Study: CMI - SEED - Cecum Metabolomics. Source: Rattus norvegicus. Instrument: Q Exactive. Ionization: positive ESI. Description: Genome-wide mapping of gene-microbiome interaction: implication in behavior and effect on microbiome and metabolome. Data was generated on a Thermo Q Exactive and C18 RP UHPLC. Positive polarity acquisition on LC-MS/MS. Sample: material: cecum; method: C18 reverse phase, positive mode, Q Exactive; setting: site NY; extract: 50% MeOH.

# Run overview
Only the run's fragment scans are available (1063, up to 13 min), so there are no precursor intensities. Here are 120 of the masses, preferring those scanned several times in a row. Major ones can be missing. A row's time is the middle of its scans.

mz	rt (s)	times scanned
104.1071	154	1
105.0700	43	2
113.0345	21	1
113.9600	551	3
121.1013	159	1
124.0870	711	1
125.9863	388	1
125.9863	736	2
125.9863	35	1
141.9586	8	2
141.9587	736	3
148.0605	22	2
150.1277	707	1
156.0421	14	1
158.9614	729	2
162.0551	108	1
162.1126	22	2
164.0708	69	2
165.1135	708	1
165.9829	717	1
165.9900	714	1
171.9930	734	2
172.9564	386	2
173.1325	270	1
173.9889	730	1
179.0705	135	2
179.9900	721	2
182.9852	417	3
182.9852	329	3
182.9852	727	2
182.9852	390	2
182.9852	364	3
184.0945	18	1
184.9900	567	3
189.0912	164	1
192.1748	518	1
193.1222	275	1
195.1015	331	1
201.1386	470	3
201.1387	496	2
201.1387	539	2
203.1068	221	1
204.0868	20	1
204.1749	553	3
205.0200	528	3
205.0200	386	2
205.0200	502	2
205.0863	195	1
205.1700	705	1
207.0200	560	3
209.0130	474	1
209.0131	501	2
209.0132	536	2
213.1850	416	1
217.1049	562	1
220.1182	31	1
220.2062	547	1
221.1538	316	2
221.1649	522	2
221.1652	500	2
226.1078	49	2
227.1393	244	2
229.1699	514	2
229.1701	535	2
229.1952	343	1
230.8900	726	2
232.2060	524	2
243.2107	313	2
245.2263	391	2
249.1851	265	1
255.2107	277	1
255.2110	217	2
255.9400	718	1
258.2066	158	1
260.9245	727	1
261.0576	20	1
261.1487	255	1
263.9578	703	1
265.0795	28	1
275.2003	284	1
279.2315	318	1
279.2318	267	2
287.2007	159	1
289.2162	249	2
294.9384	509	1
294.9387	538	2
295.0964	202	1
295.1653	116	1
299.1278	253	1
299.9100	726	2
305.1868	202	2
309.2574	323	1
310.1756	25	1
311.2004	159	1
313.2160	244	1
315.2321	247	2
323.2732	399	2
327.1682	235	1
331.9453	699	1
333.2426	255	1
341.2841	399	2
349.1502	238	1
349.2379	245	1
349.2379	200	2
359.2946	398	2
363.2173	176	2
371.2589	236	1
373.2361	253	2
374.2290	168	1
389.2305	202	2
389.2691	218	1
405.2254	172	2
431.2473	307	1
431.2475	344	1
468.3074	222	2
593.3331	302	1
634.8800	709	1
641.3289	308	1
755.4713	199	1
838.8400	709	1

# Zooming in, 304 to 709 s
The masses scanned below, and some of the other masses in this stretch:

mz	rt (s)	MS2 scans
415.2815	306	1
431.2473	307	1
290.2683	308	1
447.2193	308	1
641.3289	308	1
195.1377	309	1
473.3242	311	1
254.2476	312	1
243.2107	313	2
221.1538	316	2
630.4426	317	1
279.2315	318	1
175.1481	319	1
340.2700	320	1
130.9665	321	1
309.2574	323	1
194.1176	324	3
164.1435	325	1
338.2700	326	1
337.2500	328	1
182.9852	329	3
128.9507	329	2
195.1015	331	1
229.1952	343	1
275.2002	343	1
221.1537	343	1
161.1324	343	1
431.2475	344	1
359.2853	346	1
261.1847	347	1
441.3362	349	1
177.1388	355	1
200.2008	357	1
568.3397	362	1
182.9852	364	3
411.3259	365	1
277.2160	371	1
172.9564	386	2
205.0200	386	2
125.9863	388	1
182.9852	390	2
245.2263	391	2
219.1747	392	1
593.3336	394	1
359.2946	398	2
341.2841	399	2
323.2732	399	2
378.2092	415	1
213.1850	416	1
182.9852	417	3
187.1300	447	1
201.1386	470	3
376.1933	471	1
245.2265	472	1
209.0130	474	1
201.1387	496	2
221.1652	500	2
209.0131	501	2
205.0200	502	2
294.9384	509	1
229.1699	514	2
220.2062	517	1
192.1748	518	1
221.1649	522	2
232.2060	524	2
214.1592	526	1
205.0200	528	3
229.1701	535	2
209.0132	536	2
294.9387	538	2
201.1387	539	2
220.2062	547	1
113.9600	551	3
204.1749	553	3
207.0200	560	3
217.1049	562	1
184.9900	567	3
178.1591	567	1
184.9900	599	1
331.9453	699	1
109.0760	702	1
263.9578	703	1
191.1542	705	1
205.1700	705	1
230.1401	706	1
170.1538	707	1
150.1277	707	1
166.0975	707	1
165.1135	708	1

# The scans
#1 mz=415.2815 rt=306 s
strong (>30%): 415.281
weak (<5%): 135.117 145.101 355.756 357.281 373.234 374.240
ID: Ion C24H40NaO4+, likely [M+Na]+ of C24H40O4; structure open.

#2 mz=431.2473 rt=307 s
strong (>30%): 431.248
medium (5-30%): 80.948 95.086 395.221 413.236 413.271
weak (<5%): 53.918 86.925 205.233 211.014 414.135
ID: Losses from the precursor: H2O to 413.236. Fragments with one fitting formula: 95.086 C7H11+.

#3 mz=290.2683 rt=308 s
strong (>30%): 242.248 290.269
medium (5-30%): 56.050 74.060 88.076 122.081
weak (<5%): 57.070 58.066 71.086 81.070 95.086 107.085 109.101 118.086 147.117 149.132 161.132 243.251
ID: Ion C16H36NO3+, likely [M+H]+ of C16H35NO3; structure open. Confidence 0.88.
Possible structures for C16H35NO3 [M+H]+ (probability): N,N-bis(2-hydroxyethyl)dodecan-1-amine oxide, CCCCCCCCCCCC[N+]([O-])(CCO)CCO: 0.49; something else: 0.51
Assigned peaks: m/z 290.269 C16H36NO3+ (precursor); m/z 242.248 C15H32NO+ loss of CH4O2; m/z 149.132 C11H17+; m/z 147.117 C11H15+; m/z 122.081 C4H12NO3+ loss of C12H24; m/z 118.086 C5H12NO2+ loss of C11H24O; m/z 109.101 C8H13+; m/z 107.085 C8H11+; m/z 95.086 C7H11+; m/z 88.076 C4H10NO+; m/z 81.070 C6H9+; m/z 74.060 C3H8NO+; m/z 71.086 C5H11+; m/z 58.066 C3H8N+; m/z 57.070 C4H9+; m/z 56.050 C3H6N+

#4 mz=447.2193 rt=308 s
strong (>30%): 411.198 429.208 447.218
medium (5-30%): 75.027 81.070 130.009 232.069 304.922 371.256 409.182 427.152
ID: Losses from the precursor: H2O to 429.208, 2 H2O to 411.198. Fragments with one fitting formula: 81.070 C6H9+. Ranked ion formulas (unconfirmed): C25H35O5S+, score 0.22.

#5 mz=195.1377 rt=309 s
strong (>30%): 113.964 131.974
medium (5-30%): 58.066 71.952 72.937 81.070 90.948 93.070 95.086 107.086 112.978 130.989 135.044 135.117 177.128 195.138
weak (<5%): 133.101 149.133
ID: Ion C12H19O2+, likely [M+H]+ of C12H18O2; structure open. Some main peaks are unassigned, so the spectrum may be mixed.

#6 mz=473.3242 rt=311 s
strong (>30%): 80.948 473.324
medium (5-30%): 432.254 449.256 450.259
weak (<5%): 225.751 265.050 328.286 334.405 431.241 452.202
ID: Tentative composition C29H45O5+. A better scan would help confirm this.

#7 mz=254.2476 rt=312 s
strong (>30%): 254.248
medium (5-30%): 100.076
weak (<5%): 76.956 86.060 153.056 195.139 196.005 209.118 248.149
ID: The ion is C16H32NO+. A better scan would help confirm this. Confidence 0.90.
Assigned peaks: m/z 254.248 C16H32NO+ (precursor); m/z 100.076 C5H10NO+ loss of C11H22; m/z 86.060 C4H8NO+ loss of C12H24

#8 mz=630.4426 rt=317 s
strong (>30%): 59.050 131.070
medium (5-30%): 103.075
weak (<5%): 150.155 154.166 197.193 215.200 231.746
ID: Ion C30H64NO12+, likely [M+NH4]+ of C30H60O12; structure open. Confidence 0.94.
Possible structures for C30H60O12 [M+NH4]+ (probability): CC(O)COC(C)COC(C)COC(C)COC(C)COC(C)COC(C)COC(C)COC(C)COC(C)C(=O)O (in silico): 0.11; CC(O)COC(C)COC(C)COC(C)COC(C)COC(C)COC(C)COC(C)COC(C)COCCC(=O)O: 0.04; something else: 0.85
Assigned peaks: m/z 131.070 C6H11O3+; m/z 103.075 C5H11O2+; m/z 59.050 C3H7O+

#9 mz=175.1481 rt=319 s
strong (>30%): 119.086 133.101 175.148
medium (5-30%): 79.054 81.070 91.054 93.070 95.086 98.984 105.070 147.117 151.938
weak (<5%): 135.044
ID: The ion is C13H19+. Confidence 1.00.
Assigned peaks: m/z 175.148 C13H19+ (precursor); m/z 147.117 C11H15+ loss of C2H4; m/z 133.101 C10H13+ loss of C3H6; m/z 119.086 C9H11+ loss of C4H8; m/z 105.070 C8H9+ loss of C5H10; m/z 95.086 C7H11+ loss of C6H8; m/z 93.070 C7H9+ loss of C6H10; m/z 91.054 C7H7+ loss of C6H12; m/z 81.070 C6H9+ loss of C7H10; m/z 79.054 C6H7+ loss of C7H12

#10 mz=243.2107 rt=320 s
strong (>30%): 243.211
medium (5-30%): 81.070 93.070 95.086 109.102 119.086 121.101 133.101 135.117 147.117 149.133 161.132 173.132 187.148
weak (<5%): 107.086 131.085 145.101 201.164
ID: The ion is C18H27+. Confidence 1.00.
Assigned peaks: m/z 243.211 C18H27+ (precursor); m/z 201.164 C15H21+ loss of C3H6; m/z 187.148 C14H19+ loss of C4H8; m/z 173.132 C13H17+ loss of C5H10; m/z 161.132 C12H17+ loss of C6H10; m/z 149.133 C11H17+ loss of C7H10; m/z 147.117 C11H15+ loss of C7H12; m/z 145.101 C11H13+ loss of C7H14; m/z 135.117 C10H15+ loss of C8H12; m/z 133.101 C10H13+ loss of C8H14; m/z 131.085 C10H11+ loss of C8H16; m/z 121.101 C9H13+ loss of C9H14; m/z 119.086 C9H11+ loss of C9H16; m/z 109.102 C8H13+ loss of C10H14; m/z 107.086 C8H11+ loss of C10H16; m/z 95.086 C7H11+ loss of C11H16; m/z 93.070 C7H9+ loss of C11H18; m/z 81.070 C6H9+ loss of C12H18

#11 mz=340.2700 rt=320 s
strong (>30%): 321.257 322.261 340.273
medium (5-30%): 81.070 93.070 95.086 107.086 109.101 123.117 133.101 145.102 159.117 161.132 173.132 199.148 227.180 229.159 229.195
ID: Fragments with one fitting formula: 133.101 C10H13+, 123.117 C9H15+, 109.101 C8H13+, 107.086 C8H11+, 95.086 C7H11+, 93.070 C7H9+, 81.070 C6H9+.

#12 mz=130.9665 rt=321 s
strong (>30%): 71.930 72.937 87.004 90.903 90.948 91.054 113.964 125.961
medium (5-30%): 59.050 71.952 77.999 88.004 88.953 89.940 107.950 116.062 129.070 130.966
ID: Likely inorganic or metal-containing ion. Confidence 0.80.

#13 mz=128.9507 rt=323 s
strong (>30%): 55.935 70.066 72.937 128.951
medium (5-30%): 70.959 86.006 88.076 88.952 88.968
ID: Reads as iron adduct ion (FeC2H3NO2+). A better scan would help confirm this. Confidence 0.95.

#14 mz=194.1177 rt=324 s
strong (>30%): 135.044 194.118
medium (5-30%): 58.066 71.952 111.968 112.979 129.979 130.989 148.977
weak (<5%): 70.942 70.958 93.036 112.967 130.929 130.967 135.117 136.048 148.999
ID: Ion C11H16NO2+, likely [M]+ of C11H16NO2; structure open. Confidence 0.81.
Possible structures for C11H16NO2 [M]+ (probability): (4-carboxyphenyl)methyl-trimethylazanium, C[N+](C)(C)Cc1ccc(C(=O)O)cc1: 0.48; (3-carboxyphenyl)methyl-trimethylazanium, C[N+](C)(C)Cc1cccc(C(=O)O)c1: 0.03; something else: 0.49
Assigned peaks: m/z 194.118 C11H16NO2+ (precursor); m/z 135.117 C10H15+ loss of CHNO2; m/z 135.044 C8H7O2+ loss of C3H9N; m/z 58.066 C3H8N+ loss of C8H8O2

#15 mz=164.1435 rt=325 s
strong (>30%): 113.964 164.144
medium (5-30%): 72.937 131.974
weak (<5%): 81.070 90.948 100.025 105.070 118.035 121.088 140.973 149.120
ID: Likely inorganic or metal-containing ion. Confidence 0.80.

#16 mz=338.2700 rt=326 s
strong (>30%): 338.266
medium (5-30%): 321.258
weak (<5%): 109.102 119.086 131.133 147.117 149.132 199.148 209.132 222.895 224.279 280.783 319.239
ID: Fragments with one fitting formula: 149.132 C11H17+, 119.086 C9H11+.

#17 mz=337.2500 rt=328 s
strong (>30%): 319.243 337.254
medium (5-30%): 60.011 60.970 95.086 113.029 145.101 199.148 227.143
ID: Fragments with one fitting formula: 145.101 C11H13+, 95.086 C7H11+.

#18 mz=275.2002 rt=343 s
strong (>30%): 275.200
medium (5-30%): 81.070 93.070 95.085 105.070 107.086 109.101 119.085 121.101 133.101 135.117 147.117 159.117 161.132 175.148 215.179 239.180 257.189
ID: The ion is C18H27O2+. Confidence 1.00.
Assigned peaks: m/z 275.200 C18H27O2+ (precursor); m/z 257.189 C18H25O+ loss of H2O; m/z 239.180 C18H23+ loss of 2 H2O; m/z 215.179 C16H23+ loss of C2H4O2; m/z 175.148 C13H19+ loss of C5H8O2; m/z 161.132 C12H17+ loss of C6H10O2; m/z 159.117 C12H15+ loss of C6H12O2; m/z 147.117 C11H15+ loss of C7H12O2; m/z 135.117 C10H15+ loss of C8H12O2; m/z 133.101 C10H13+ loss of C8H14O2; m/z 121.101 C9H13+ loss of C9H14O2; m/z 119.085 C9H11+ loss of C9H16O2; m/z 109.101 C8H13+ loss of C10H14O2; m/z 107.086 C8H11+ loss of C10H16O2; m/z 105.070 C8H9+ loss of C10H18O2; m/z 95.085 C7H11+ loss of C11H16O2; m/z 93.070 C7H9+ loss of C11H18O2; m/z 81.070 C6H9+ loss of C12H18O2

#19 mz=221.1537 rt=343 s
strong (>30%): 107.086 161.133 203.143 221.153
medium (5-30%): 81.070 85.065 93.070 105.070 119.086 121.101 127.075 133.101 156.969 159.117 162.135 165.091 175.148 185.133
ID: The ion is C14H21O2+. Confidence 1.00.
Assigned peaks: m/z 221.153 C14H21O2+ (precursor); m/z 203.143 C14H19O+ loss of H2O; m/z 185.133 C14H17+ loss of 2 H2O; m/z 175.148 C13H19+ loss of CH2O2; m/z 165.091 C10H13O2+ loss of C4H8; m/z 161.133 C12H17+ loss of C2H4O2; m/z 159.117 C12H15+ loss of C2H6O2; m/z 133.101 C10H13+ loss of C4H8O2; m/z 127.075 C7H11O2+ loss of C7H10; m/z 121.101 C9H13+ loss of C5H8O2; m/z 119.086 C9H11+ loss of C5H10O2; m/z 107.086 C8H11+ loss of C6H10O2; m/z 105.070 C8H9+ loss of C6H12O2; m/z 93.070 C7H9+ loss of C7H12O2; m/z 85.065 C5H9O+ loss of C9H12O; m/z 81.070 C6H9+ loss of C8H12O2

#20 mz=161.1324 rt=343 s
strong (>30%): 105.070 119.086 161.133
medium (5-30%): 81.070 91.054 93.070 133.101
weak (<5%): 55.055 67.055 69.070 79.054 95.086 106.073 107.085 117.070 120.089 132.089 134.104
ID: The ion is C12H17+. Confidence 0.99.
Assigned peaks: m/z 161.133 C12H17+ (precursor); m/z 133.101 C10H13+ loss of C2H4; m/z 119.086 C9H11+ loss of C3H6; m/z 107.085 C8H11+ loss of C4H6; m/z 105.070 C8H9+ loss of C4H8; m/z 95.086 C7H11+ loss of C5H6; m/z 93.070 C7H9+ loss of C5H8; m/z 91.054 C7H7+ loss of C5H10; m/z 81.070 C6H9+ loss of C6H8; m/z 79.054 C6H7+ loss of C6H10; m/z 69.070 C5H9+ loss of C7H8; m/z 67.055 C5H7+ loss of C7H10; m/z 55.055 C4H7+ loss of C8H10

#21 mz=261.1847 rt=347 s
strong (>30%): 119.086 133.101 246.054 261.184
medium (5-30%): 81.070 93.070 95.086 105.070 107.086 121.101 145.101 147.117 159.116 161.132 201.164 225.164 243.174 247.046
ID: The ion is C17H25O2+. Confidence 1.00.
Assigned peaks: m/z 261.184 C17H25O2+ (precursor); m/z 243.174 C17H23O+ loss of H2O; m/z 225.164 C17H21+ loss of 2 H2O; m/z 201.164 C15H21+ loss of C2H4O2; m/z 161.132 C12H17+ loss of C5H8O2; m/z 159.116 C12H15+ loss of C5H10O2; m/z 147.117 C11H15+ loss of C6H10O2; m/z 145.101 C11H13+ loss of C6H12O2; m/z 133.101 C10H13+ loss of C7H12O2; m/z 121.101 C9H13+ loss of C8H12O2; m/z 119.086 C9H11+ loss of C8H14O2; m/z 107.086 C8H11+ loss of C9H14O2; m/z 105.070 C8H9+ loss of C9H16O2; m/z 95.086 C7H11+ loss of C10H14O2; m/z 93.070 C7H9+ loss of C10H16O2; m/z 81.070 C6H9+ loss of C11H16O2

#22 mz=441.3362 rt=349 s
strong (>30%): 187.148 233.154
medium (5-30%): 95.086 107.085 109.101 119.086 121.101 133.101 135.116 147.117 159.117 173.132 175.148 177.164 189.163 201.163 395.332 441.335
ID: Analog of 3-Hydroxy-11-ursen-28,13-olide (CC1CCC23CCC4(C)C5(C)CCC6C(C)(C)C(O)CCC6(C)C5C=CC4(OC2=O)C3C1C); mass difference -14.0157, -CH2. 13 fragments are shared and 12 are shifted. Ion C29H45O3+, neutral C29H44O3. The formula is firmer than the structure.
Assigned peaks: m/z 441.335 C29H45O3+ (precursor); m/z 395.332 C28H43O+ loss of CH2O2; m/z 233.154 C15H21O2+; m/z 201.163 C15H21+; m/z 189.163 C14H21+; m/z 187.148 C14H19+; m/z 177.164 C13H21+; m/z 175.148 C13H19+; m/z 173.132 C13H17+; m/z 159.117 C12H15+; m/z 147.117 C11H15+; m/z 135.116 C10H15+; m/z 133.101 C10H13+; m/z 121.101 C9H13+; m/z 119.086 C9H11+; m/z 109.101 C8H13+; m/z 107.085 C8H11+; m/z 95.086 C7H11+

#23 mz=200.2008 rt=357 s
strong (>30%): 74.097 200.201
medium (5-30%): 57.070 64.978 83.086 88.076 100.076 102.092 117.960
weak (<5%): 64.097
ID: Ion C12H26NO+, likely [M+H]+ of C12H25NO; structure open. Confidence 0.96.
Possible structures for C12H25NO [M+H]+ (probability): N,N-diethyloctanamide, CCCCCCCC(=O)N(CC)CC: 0.09; Dodecanamide, CCCCCCCCCCCC(N)=O: 0.07; something else: 0.84
Assigned peaks: m/z 200.201 C12H26NO+ (precursor); m/z 102.092 C5H12NO+ loss of C7H14; m/z 100.076 C5H10NO+ loss of C7H16; m/z 88.076 C4H10NO+ loss of C8H16; m/z 83.086 C6H11+ loss of C6H15NO; m/z 74.097 C4H12N+ loss of C8H14O; m/z 57.070 C4H9+ loss of C8H17NO

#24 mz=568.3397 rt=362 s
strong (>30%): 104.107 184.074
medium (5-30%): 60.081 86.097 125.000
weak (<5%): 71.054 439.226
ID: Lipid: LPC 22:6 (C30H50NO7P, [M+H]+).
Assigned peaks: m/z 184.074 C5H15NO4P+; m/z 125.000 C2H6O4P+; m/z 104.107 C5H14NO+; m/z 86.097 C5H12N+; m/z 60.081 C3H10N+

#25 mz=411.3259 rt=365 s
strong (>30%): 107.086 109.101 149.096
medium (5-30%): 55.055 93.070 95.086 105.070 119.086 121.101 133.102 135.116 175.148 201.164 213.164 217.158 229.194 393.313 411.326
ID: The ion is C28H43O2+. Confidence 0.99.
Assigned peaks: m/z 411.326 C28H43O2+ (precursor); m/z 217.158 C15H21O+ loss of C13H22O; m/z 213.164 C16H21+ loss of C12H22O2; m/z 201.164 C15H21+; m/z 175.148 C13H19+; m/z 149.096 C10H13O+; m/z 135.116 C10H15+; m/z 133.102 C10H13+; m/z 121.101 C9H13+; m/z 119.086 C9H11+; m/z 109.101 C8H13+; m/z 107.086 C8H11+; m/z 105.070 C8H9+; m/z 95.086 C7H11+; m/z 93.070 C7H9+; m/z 55.055 C4H7+

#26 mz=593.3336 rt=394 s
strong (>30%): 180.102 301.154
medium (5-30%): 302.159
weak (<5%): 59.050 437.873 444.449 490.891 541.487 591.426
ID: Ion C33H45N4O6+, likely [M+H]+ of C33H44N4O6; structure open. Confidence 0.99. Class: Tetrapyrroles and derivatives.
Assigned peaks: m/z 301.154 C17H21N2O3+; m/z 180.102 C10H14NO2+

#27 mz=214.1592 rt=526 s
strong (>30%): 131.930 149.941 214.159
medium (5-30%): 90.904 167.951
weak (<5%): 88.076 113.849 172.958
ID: Likely inorganic or metal-containing ion. Confidence 0.80.

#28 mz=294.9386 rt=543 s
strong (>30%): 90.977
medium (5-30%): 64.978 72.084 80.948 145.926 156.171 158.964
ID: Likely salt cluster ion. Confidence 0.80.

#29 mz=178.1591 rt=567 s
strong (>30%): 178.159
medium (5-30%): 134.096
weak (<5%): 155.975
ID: Ion C12H20N+, likely [M+H]+ of C12H19N; structure open. Confidence 0.94.
Assigned peaks: m/z 178.159 C12H20N+ (precursor); m/z 134.096 C9H12N+ loss of C3H8

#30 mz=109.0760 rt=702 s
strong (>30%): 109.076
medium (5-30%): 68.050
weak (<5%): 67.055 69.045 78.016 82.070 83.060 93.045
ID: The ion is C6H9N2+. Confidence 1.00.
Assigned peaks: m/z 109.076 C6H9N2+ (precursor); m/z 93.045 C5H5N2+ loss of CH4; m/z 83.060 C4H7N2+ loss of C2H2; m/z 69.045 C3H5N2+ loss of C3H4; m/z 68.050 C4H6N+ loss of C2H3N; m/z 67.055 C5H7+ loss of CH2N2

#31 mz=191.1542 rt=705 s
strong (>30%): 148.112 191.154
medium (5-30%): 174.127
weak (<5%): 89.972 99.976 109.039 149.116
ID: Ion C12H19N2+, likely [M+H]+ of C12H18N2; structure open. Confidence 0.96.
Assigned peaks: m/z 191.154 C12H19N2+ (precursor); m/z 174.127 C12H16N+ loss of NH3; m/z 148.112 C10H14N+ loss of C2H5N

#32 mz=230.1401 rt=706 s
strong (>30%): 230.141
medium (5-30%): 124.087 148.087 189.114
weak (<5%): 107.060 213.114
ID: The ion is C12H16N5+. Confidence 1.00.
Assigned peaks: m/z 230.141 C12H16N5+ (precursor); m/z 213.114 C12H13N4+ loss of NH3; m/z 189.114 C10H13N4+ loss of C2H3N; m/z 148.087 C8H10N3+ loss of C4H6N2; m/z 124.087 C6H10N3+ loss of C6H6N2; m/z 107.060 C6H7N2+ loss of C6H9N3

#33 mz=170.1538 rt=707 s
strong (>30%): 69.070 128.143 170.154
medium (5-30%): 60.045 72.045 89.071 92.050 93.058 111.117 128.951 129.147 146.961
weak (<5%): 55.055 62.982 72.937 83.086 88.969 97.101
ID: The ion is C10H20NO+. Confidence 1.00.
Assigned peaks: m/z 170.154 C10H20NO+ (precursor); m/z 128.143 C8H18N+ loss of C2H2O; m/z 111.117 C8H15+ loss of C2H5NO; m/z 72.045 C3H6NO+ loss of C7H14; m/z 69.070 C5H9+ loss of C5H11NO; m/z 60.045 C2H6NO+ loss of C8H14

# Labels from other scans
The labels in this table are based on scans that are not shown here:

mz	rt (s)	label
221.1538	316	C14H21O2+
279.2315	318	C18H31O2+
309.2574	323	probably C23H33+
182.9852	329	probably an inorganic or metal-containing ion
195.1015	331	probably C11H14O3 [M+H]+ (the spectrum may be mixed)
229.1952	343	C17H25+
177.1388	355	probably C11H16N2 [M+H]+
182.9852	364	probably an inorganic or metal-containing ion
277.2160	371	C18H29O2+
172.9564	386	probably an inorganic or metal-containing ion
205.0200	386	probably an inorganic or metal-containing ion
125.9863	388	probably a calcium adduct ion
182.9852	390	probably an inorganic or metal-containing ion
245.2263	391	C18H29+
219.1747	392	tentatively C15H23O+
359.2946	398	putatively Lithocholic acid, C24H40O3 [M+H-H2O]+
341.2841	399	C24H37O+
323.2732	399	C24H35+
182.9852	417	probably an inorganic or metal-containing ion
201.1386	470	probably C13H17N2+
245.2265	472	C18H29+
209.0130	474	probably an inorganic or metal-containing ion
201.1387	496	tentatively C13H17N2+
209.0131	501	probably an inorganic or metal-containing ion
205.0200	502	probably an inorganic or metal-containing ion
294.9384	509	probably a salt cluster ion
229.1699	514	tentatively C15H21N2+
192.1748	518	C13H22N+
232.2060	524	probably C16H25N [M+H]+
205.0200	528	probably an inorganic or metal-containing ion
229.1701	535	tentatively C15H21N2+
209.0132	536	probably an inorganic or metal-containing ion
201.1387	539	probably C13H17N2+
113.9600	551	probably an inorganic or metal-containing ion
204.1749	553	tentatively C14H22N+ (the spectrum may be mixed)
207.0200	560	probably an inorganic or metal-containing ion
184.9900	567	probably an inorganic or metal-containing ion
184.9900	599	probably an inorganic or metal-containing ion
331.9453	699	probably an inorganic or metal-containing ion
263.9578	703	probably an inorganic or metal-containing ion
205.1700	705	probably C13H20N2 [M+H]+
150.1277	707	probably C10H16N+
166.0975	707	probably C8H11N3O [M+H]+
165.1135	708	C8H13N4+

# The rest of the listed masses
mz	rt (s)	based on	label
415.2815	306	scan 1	probably C24H40O4 [M+Na]+
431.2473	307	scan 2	unlabelled
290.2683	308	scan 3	probably C16H35NO3 [M+H]+
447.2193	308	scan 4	unlabelled
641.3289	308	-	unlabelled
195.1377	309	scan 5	probably C12H18O2 [M+H]+ (the spectrum may be mixed)
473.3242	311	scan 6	tentatively C29H45O5+
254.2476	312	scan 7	probably C16H32NO+
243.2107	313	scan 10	C18H27+
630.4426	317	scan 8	probably C30H60O12 [M+NH4]+
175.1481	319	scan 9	C13H19+
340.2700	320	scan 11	unlabelled
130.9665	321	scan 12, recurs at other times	probably an inorganic or metal-containing ion (perhaps background, or a peak's tail)
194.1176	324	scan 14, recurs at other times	probably C11H16NO2 [M]+ (perhaps background, or a peak's tail)
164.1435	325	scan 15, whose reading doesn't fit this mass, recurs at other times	unlabelled (perhaps background, or a peak's tail)
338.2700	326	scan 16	unlabelled
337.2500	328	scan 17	unlabelled
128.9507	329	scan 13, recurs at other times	probably an iron adduct ion (perhaps background, or a peak's tail)
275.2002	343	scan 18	C18H27O2+
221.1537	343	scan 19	C14H21O2+
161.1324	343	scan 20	C12H17+
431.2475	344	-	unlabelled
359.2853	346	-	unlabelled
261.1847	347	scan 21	C17H25O2+
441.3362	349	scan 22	C29H45O3+
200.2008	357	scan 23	probably C12H25NO [M+H]+
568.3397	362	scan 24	LPC 22:6, C30H50NO7P [M+H]+
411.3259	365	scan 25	C28H43O2+
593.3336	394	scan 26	probably C33H44N4O6 [M+H]+
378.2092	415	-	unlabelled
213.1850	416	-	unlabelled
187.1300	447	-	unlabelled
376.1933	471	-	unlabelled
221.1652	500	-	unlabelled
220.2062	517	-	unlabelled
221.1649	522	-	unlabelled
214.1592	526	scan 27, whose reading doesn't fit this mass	unlabelled
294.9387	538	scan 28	probably a salt cluster ion
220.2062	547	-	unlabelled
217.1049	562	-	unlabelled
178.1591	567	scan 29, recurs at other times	probably C12H19N [M+H]+ (perhaps background, or a peak's tail)
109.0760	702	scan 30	C6H9N2+
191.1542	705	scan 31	probably C12H18N2 [M+H]+
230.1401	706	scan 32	C12H16N5+
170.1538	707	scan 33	C10H20NO+